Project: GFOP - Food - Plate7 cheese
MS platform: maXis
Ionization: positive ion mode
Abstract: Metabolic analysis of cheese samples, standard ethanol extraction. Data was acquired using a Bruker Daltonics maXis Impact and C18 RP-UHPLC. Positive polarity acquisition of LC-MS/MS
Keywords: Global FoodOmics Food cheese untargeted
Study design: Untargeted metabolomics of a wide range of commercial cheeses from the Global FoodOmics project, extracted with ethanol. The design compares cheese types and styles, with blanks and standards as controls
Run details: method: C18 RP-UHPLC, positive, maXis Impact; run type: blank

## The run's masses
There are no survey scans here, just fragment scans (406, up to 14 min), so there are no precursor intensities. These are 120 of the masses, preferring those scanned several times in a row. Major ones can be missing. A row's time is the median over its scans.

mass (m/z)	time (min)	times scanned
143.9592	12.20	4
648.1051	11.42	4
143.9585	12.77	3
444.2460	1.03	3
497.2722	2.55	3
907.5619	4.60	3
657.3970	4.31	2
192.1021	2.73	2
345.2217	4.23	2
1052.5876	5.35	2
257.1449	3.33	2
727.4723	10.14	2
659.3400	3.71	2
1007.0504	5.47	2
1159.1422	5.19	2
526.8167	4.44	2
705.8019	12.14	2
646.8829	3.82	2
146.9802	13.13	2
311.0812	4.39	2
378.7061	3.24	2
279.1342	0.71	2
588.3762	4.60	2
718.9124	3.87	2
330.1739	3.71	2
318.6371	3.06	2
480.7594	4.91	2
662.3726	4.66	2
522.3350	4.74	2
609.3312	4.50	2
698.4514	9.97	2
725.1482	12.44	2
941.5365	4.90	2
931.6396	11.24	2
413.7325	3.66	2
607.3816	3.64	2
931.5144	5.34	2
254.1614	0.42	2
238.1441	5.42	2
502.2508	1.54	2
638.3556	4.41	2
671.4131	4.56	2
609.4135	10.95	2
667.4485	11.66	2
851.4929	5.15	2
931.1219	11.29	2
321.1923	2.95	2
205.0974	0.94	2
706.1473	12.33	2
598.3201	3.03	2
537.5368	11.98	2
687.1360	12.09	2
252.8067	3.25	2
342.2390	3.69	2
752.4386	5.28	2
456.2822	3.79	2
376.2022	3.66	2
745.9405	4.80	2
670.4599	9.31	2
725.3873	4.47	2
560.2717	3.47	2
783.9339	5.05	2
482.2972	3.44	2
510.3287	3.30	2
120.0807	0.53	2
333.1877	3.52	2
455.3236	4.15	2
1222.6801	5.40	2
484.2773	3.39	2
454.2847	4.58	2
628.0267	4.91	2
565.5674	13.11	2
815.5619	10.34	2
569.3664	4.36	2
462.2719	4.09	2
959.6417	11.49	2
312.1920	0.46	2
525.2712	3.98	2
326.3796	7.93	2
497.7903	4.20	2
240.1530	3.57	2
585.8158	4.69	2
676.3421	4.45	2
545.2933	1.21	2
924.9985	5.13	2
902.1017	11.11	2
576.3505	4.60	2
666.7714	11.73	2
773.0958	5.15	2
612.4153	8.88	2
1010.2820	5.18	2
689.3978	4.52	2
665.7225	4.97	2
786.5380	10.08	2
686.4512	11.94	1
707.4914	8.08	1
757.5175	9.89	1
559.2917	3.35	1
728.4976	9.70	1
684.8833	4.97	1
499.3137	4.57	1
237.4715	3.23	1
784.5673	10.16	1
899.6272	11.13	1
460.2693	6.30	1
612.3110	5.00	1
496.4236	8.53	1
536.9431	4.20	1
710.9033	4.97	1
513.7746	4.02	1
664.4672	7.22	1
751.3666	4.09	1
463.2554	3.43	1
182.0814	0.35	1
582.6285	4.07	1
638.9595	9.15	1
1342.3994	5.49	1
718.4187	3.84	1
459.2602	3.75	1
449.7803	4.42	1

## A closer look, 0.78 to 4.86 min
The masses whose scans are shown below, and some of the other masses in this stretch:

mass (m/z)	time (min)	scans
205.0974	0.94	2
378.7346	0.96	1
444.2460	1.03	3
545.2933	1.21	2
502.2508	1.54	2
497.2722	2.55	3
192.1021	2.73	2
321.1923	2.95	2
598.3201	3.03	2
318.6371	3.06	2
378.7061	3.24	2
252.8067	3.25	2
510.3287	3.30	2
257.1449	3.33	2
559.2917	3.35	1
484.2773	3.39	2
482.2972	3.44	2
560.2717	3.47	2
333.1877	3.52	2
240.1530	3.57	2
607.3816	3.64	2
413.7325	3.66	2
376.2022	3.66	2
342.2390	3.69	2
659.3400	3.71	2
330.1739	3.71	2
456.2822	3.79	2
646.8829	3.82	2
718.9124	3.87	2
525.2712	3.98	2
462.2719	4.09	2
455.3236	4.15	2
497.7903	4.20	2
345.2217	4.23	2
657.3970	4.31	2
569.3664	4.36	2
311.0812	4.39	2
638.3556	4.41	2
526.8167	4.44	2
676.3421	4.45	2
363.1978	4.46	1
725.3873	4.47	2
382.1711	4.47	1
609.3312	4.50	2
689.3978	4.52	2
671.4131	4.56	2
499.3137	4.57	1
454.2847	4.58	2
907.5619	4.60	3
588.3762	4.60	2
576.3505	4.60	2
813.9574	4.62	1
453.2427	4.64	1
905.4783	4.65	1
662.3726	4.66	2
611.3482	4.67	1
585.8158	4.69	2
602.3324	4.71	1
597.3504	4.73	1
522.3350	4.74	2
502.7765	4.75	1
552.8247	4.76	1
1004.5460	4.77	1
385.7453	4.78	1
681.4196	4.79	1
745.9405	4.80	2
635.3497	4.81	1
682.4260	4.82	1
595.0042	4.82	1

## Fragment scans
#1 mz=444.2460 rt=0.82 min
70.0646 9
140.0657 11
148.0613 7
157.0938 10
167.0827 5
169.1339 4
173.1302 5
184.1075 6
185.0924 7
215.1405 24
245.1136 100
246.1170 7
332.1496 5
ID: Ion C19H34N5O7+, likely [M+H]+ of C19H33N5O7; structure open. A better scan would help confirm this.
Candidates for C19H33N5O7 [M+H]+, with the chance of each: CCC(C)C(NC(=O)C(N)CO)C(=O)N1CCCC1C(=O)NC(CCC(N)=O)C(=O)O (in silico), p=0.10; CC(C)CC(NC(=O)C(N)CO)C(=O)N1CCCC1C(=O)NC(CCC(N)=O)C(=O)O (in silico), p=0.05; not listed, p=0.85
Peaks: 245.1136 = C10H17N2O5+; 215.1405 = C13H17N3+•; 185.0924 = C8H13N2O3+; 184.1075 = C8H14N3O2+; 169.1339 = C9H17N2O+; 70.0646 = C4H8N+

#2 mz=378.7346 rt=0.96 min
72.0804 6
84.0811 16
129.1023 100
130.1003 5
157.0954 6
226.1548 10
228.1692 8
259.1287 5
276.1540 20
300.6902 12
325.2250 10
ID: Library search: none. No confident formula. Low-mass fragments fit 84.0811 C5H10N+, 72.0804 C4H10N+.

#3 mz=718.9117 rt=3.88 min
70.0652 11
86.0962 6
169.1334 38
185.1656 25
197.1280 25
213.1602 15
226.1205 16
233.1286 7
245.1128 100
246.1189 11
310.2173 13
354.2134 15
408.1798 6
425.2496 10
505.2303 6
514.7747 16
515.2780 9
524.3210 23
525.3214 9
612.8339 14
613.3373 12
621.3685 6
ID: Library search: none. No confident formula. Low-mass fragments fit 86.0962 C5H12N+, 70.0652 C4H8N+.

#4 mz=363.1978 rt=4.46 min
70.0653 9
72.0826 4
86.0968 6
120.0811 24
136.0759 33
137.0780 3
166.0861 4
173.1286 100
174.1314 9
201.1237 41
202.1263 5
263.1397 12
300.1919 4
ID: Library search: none. No confident formula. Low-mass fragments fit 136.0759 C8H10NO+, 120.0811 C8H10N+, 86.0968 C5H12N+, 70.0653 C4H8N+.

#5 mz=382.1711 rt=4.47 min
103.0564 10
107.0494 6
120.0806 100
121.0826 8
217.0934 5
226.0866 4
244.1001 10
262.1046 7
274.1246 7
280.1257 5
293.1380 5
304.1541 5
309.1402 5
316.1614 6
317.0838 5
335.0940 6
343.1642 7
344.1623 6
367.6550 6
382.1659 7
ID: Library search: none. No confident formula. Low-mass fragments fit 120.0806 C8H10N+, 107.0494 C7H7O+.

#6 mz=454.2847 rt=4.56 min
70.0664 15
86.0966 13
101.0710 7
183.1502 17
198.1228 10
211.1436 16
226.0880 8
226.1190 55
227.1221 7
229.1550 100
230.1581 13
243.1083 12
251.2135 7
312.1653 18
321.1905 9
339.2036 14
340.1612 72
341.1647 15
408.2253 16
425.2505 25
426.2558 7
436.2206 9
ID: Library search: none. No confident formula. Low-mass fragments fit 101.0710 C4H9N2O+, 86.0966 C5H12N+.

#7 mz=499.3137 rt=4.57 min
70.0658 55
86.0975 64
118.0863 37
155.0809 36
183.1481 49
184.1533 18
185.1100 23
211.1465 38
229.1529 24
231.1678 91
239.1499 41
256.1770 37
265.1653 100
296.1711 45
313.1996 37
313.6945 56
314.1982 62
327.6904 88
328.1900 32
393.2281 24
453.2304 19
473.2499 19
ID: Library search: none. No confident formula. Low-mass fragments fit 118.0863 C5H12NO2+, 70.0658 C4H8N+.

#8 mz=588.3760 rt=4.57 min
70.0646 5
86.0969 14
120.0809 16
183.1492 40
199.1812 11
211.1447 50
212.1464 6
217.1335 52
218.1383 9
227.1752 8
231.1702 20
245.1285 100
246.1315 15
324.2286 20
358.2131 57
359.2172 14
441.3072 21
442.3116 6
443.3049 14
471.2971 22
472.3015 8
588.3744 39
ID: Ion C31H50N5O6+, likely [M+H]+ of C31H49N5O6; structure open.
Candidates for C31H49N5O6 [M+H]+, with the chance of each: CCC(C)C(NC(=O)C(NC(=O)C1CCCN1C(=O)C(N)Cc1ccccc1)C(C)CC)C(=O)NC(C(=O)O)C(C)C, p=0.15; CCC(C)C(NC(=O)C1CCCN1C(=O)C(N)Cc1ccccc1)C(=O)NC(CC(C)C)C(=O)NC(C(=O)O)C(C)C, p=0.04; not listed, p=0.81
Peaks: 588.3744 = precursor; 471.2971 = C26H39N4O4+; 443.3049 = C30H39N2O+; 441.3072 = C22H41N4O5+; 358.2131 = C20H28N3O3+; 324.2286 = C17H30N3O3+; 245.1285 = C14H17N2O2+; 231.1702 = C11H23N2O3+; 227.1752 = C12H23N2O2+; 217.1335 = C13H17N2O+; 211.1447 = C11H19N2O2+; 199.1812 = C11H23N2O+; 183.1492 = C10H19N2O+; 120.0809 = C8H10N+; 86.0969 = C5H12N+; 70.0646 = C4H8N+

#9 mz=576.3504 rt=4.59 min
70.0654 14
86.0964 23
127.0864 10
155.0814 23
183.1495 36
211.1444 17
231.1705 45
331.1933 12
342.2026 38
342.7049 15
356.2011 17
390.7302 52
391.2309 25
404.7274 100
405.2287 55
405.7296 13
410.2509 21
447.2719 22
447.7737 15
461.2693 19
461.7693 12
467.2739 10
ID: Best ion formula, uncertain: C28H46N7O6+. The call may need more than this one scan.
Peaks: 410.2509 = C18H32N7O4+; 405.2287 = C23H33O6+; 391.2309 = C15H31N6O6+; 231.1705 = C11H23N2O3+; 211.1444 = C11H19N2O2+; 183.1495 = C10H19N2O+; 155.0814 = C7H11N2O2+; 127.0864 = C6H11N2O+; 86.0964 = C5H12N+; 70.0654 = C4H8N+

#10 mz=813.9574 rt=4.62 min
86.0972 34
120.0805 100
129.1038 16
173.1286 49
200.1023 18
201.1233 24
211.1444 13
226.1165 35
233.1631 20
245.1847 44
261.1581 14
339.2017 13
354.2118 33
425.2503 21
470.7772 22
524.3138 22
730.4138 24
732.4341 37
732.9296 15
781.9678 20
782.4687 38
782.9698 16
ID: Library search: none. No confident formula. Low-mass fragments fit 120.0805 C8H10N+, 86.0972 C5H12N+.

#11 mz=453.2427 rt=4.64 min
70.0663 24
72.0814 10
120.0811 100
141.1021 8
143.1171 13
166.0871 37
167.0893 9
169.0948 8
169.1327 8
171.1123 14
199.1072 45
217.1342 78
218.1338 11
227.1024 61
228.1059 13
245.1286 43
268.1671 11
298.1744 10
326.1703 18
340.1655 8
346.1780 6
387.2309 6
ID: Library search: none. No confident formula. Low-mass fragments fit 166.0871 C9H12NO2+, 120.0811 C8H10N+, 72.0814 C4H10N+.

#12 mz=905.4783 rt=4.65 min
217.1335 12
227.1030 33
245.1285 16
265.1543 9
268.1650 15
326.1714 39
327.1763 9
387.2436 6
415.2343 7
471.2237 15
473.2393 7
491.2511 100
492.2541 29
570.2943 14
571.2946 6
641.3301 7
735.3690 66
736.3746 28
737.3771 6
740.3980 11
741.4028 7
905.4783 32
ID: Likely CC(NC(=O)C(N)C(C)C)C(=O)N1CCCC1C(=O)NC(Cc1ccccc1)C(=O)N1CCCC1C(=O)NC(CCC(=O)O)C(=O)NC(C(=O)NC(Cc1ccccc1)C(=O)O)C(C)C or a close isomer (C46H64N8O11, [M+H]+). Likely class: Carboxylic acids and derivatives.
Peaks: 905.4783 = precursor; 268.1650 = C13H22N3O3+; 265.1543 = C14H21N2O3+; 245.1285 = C14H17N2O2+; 217.1335 = C13H17N2O+

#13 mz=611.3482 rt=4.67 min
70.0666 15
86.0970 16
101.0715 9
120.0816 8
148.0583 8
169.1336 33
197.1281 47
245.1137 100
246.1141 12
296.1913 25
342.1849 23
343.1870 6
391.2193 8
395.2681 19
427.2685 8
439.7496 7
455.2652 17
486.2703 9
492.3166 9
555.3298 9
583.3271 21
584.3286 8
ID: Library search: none. No confident formula. Low-mass fragments fit 120.0816 C8H10N+, 101.0715 C4H9N2O+, 86.0970 C5H12N+.

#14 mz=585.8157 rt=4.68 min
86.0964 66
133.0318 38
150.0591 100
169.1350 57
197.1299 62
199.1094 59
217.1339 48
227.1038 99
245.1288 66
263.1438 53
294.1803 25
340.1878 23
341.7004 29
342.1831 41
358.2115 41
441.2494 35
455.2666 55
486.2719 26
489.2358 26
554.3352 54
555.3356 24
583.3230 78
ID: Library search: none. No confident formula. Low-mass fragments fit 86.0964 C5H12N+.

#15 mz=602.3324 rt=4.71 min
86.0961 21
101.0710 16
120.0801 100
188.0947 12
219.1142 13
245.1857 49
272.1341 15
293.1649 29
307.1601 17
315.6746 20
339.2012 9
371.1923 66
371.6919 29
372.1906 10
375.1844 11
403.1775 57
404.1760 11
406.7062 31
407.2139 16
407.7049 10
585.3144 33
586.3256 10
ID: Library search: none. No confident formula. Low-mass fragments fit 120.0801 C8H10N+, 101.0710 C4H9N2O+, 86.0961 C5H12N+.

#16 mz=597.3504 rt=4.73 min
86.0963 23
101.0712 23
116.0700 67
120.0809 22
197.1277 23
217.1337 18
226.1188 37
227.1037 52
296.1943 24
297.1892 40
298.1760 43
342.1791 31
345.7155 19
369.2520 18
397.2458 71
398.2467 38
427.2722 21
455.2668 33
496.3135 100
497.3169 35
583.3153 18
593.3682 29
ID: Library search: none. No confident formula. Low-mass fragments fit 120.0809 C8H10N+, 116.0700 C5H10NO2+, 101.0712 C4H9N2O+, 86.0963 C5H12N+.

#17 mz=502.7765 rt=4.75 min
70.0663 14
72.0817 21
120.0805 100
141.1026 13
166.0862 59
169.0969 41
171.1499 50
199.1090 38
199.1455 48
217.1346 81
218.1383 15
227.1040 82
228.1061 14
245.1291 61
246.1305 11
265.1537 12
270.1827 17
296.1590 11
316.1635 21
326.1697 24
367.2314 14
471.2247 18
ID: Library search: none. No confident formula. Low-mass fragments fit 171.1499 C9H19N2O+, 141.1026 C7H13N2O+, 120.0805 C8H10N+, 72.0817 C4H10N+.

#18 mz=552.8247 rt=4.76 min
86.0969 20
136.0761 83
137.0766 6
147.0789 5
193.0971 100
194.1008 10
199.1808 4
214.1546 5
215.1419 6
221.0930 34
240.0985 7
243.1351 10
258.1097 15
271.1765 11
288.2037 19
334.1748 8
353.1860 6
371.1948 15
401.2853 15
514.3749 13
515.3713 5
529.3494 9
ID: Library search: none. No confident formula. Low-mass fragments fit 136.0761 C8H10NO+, 86.0969 C5H12N+.

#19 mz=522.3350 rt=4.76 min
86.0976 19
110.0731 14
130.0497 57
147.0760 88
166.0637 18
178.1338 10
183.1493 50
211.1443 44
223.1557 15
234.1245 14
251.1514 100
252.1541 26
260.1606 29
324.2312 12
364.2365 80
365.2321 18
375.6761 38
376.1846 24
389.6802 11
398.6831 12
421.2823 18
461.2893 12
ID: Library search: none. No confident formula. Low-mass fragments fit 147.0760 C5H11N2O3+, 130.0497 C5H8NO3+.

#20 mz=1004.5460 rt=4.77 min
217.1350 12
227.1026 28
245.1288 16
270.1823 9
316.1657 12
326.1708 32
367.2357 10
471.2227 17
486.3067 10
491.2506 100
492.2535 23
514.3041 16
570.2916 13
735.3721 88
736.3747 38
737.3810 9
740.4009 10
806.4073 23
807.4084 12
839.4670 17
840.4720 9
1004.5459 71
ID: Best ion formula, uncertain: C51H74N9O12+.
Peaks: 1004.5459 = precursor; 316.1657 = C17H22N3O3+; 270.1823 = C13H24N3O3+; 245.1288 = C14H17N2O2+; 227.1026 = C10H15N2O4+

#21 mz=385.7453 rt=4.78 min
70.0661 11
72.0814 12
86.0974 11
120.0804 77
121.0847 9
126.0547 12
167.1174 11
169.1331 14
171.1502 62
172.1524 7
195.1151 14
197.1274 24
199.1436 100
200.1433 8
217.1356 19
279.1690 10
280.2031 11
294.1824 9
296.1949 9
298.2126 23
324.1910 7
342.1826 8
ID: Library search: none. No confident formula. Low-mass fragments fit 171.1502 C9H19N2O+, 120.0804 C8H10N+, 86.0974 C5H12N+, 72.0814 C4H10N+.

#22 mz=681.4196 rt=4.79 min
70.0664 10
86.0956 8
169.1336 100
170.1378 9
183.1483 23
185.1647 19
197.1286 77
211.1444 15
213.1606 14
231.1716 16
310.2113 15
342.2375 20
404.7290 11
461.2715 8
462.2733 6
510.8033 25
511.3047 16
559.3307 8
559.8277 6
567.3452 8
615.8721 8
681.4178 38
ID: Best ion formula, uncertain: C33H57N6O9+.
Peaks: 681.4178 = precursor; 559.3307 = C26H47N4O9+; 462.2733 = C23H36N5O5+; 461.2715 = C19H37N6O7+; 342.2375 = C17H32N3O4+; 231.1716 = C11H23N2O3+; 213.1606 = C11H21N2O2+; 211.1444 = C11H19N2O2+; 197.1286 = C10H17N2O2+; 185.1647 = C10H21N2O+; 183.1483 = C10H19N2O+; 169.1336 = C9H17N2O+; 86.0956 = C5H12N+

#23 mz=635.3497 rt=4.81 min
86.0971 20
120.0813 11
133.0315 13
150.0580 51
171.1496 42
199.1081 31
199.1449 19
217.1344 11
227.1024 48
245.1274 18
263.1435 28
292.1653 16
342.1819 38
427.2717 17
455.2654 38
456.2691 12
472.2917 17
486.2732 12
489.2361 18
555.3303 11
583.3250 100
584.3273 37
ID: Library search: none. No confident formula. Low-mass fragments fit 171.1496 C9H19N2O+, 120.0813 C8H10N+, 86.0971 C5H12N+.

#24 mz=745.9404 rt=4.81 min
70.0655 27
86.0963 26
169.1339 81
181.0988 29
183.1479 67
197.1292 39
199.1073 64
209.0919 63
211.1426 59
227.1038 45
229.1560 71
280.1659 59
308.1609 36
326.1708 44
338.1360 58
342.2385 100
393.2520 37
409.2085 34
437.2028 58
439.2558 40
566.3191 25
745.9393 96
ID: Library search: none. No confident formula. Low-mass fragments fit 169.1339 C9H17N2O+, 86.0963 C5H12N+, 70.0655 C4H8N+.

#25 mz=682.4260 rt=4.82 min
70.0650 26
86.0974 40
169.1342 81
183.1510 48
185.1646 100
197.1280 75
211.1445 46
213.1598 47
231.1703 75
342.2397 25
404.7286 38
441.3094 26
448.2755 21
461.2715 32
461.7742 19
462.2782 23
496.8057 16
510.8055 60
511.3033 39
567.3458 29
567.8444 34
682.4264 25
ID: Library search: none. No confident formula. Low-mass fragments fit 169.1342 C9H17N2O+, 86.0974 C5H12N+, 70.0650 C4H8N+.

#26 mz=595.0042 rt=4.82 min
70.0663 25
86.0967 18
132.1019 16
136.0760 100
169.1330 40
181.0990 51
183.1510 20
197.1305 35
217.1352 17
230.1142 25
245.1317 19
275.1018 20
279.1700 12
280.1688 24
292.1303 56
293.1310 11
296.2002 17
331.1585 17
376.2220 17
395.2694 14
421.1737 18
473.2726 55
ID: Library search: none. No confident formula. Low-mass fragments fit 136.0760 C8H10NO+, 86.0967 C5H12N+.

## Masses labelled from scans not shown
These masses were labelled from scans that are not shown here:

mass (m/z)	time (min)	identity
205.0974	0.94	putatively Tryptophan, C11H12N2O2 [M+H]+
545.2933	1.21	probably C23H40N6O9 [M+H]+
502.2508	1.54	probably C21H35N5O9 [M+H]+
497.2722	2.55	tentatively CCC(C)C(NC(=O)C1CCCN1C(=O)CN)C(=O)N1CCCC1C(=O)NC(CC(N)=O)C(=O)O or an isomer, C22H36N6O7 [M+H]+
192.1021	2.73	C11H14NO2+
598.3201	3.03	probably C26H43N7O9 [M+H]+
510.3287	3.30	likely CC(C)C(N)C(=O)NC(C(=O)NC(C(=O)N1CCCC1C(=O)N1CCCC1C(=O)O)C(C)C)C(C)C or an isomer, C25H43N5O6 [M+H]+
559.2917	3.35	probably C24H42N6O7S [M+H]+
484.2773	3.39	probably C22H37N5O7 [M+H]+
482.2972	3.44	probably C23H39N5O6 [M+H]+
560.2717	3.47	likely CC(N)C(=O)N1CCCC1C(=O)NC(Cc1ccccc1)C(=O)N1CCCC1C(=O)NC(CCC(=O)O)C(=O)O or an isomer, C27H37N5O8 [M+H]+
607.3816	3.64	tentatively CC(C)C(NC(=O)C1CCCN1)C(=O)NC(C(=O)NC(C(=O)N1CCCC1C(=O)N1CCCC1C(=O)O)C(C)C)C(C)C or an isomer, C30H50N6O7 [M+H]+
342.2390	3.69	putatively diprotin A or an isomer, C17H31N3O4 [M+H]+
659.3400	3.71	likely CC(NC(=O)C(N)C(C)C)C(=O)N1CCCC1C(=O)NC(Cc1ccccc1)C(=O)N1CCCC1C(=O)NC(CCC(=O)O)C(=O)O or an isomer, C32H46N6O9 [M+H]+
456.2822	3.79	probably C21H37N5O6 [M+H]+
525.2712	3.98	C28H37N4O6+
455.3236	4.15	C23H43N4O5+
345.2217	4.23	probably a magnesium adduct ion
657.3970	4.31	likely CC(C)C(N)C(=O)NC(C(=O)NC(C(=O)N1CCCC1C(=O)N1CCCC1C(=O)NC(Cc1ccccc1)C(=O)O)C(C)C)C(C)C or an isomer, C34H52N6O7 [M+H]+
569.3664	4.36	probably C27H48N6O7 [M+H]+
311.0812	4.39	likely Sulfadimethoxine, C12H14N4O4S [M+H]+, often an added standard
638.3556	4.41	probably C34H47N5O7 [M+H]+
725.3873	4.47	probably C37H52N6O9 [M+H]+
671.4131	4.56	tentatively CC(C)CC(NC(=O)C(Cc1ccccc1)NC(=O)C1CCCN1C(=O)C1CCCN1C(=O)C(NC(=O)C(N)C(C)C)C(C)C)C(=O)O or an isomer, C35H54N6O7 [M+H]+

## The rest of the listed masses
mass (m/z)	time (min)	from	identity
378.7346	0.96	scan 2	unlabelled
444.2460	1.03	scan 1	probably C19H33N5O7 [M+H]+
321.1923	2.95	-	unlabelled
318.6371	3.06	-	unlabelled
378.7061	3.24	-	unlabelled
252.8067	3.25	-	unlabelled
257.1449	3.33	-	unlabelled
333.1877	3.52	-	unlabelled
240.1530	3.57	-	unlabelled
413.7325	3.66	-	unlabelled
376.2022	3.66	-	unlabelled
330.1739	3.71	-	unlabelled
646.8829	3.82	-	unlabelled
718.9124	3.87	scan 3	unlabelled
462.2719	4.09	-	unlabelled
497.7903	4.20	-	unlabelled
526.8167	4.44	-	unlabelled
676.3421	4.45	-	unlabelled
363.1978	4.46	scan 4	unlabelled
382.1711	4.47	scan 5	unlabelled
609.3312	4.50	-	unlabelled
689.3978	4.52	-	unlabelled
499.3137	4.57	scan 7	unlabelled
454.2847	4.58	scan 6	unlabelled
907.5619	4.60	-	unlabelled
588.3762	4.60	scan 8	probably C31H49N5O6 [M+H]+
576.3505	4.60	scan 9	tentatively C28H46N7O6+
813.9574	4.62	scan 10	unlabelled
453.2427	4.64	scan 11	unlabelled
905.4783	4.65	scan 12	likely CC(NC(=O)C(N)C(C)C)C(=O)N1CCCC1C(=O)NC(Cc1ccccc1)C(=O)N1CCCC1C(=O)NC(CCC(=O)O)C(=O)NC(C(=O)NC(Cc1ccccc1)C(=O)O)C(C)C or an isomer, C46H64N8O11 [M+H]+
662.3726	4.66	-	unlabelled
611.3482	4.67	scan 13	unlabelled
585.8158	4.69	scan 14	unlabelled
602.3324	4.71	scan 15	unlabelled
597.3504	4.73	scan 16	unlabelled
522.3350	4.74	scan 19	unlabelled
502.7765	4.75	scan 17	unlabelled
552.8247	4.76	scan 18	unlabelled
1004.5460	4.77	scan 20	tentatively C51H74N9O12+
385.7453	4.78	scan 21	unlabelled
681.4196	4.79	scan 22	tentatively C33H57N6O9+
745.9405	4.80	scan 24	unlabelled
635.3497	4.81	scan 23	unlabelled
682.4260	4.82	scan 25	unlabelled
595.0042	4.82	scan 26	unlabelled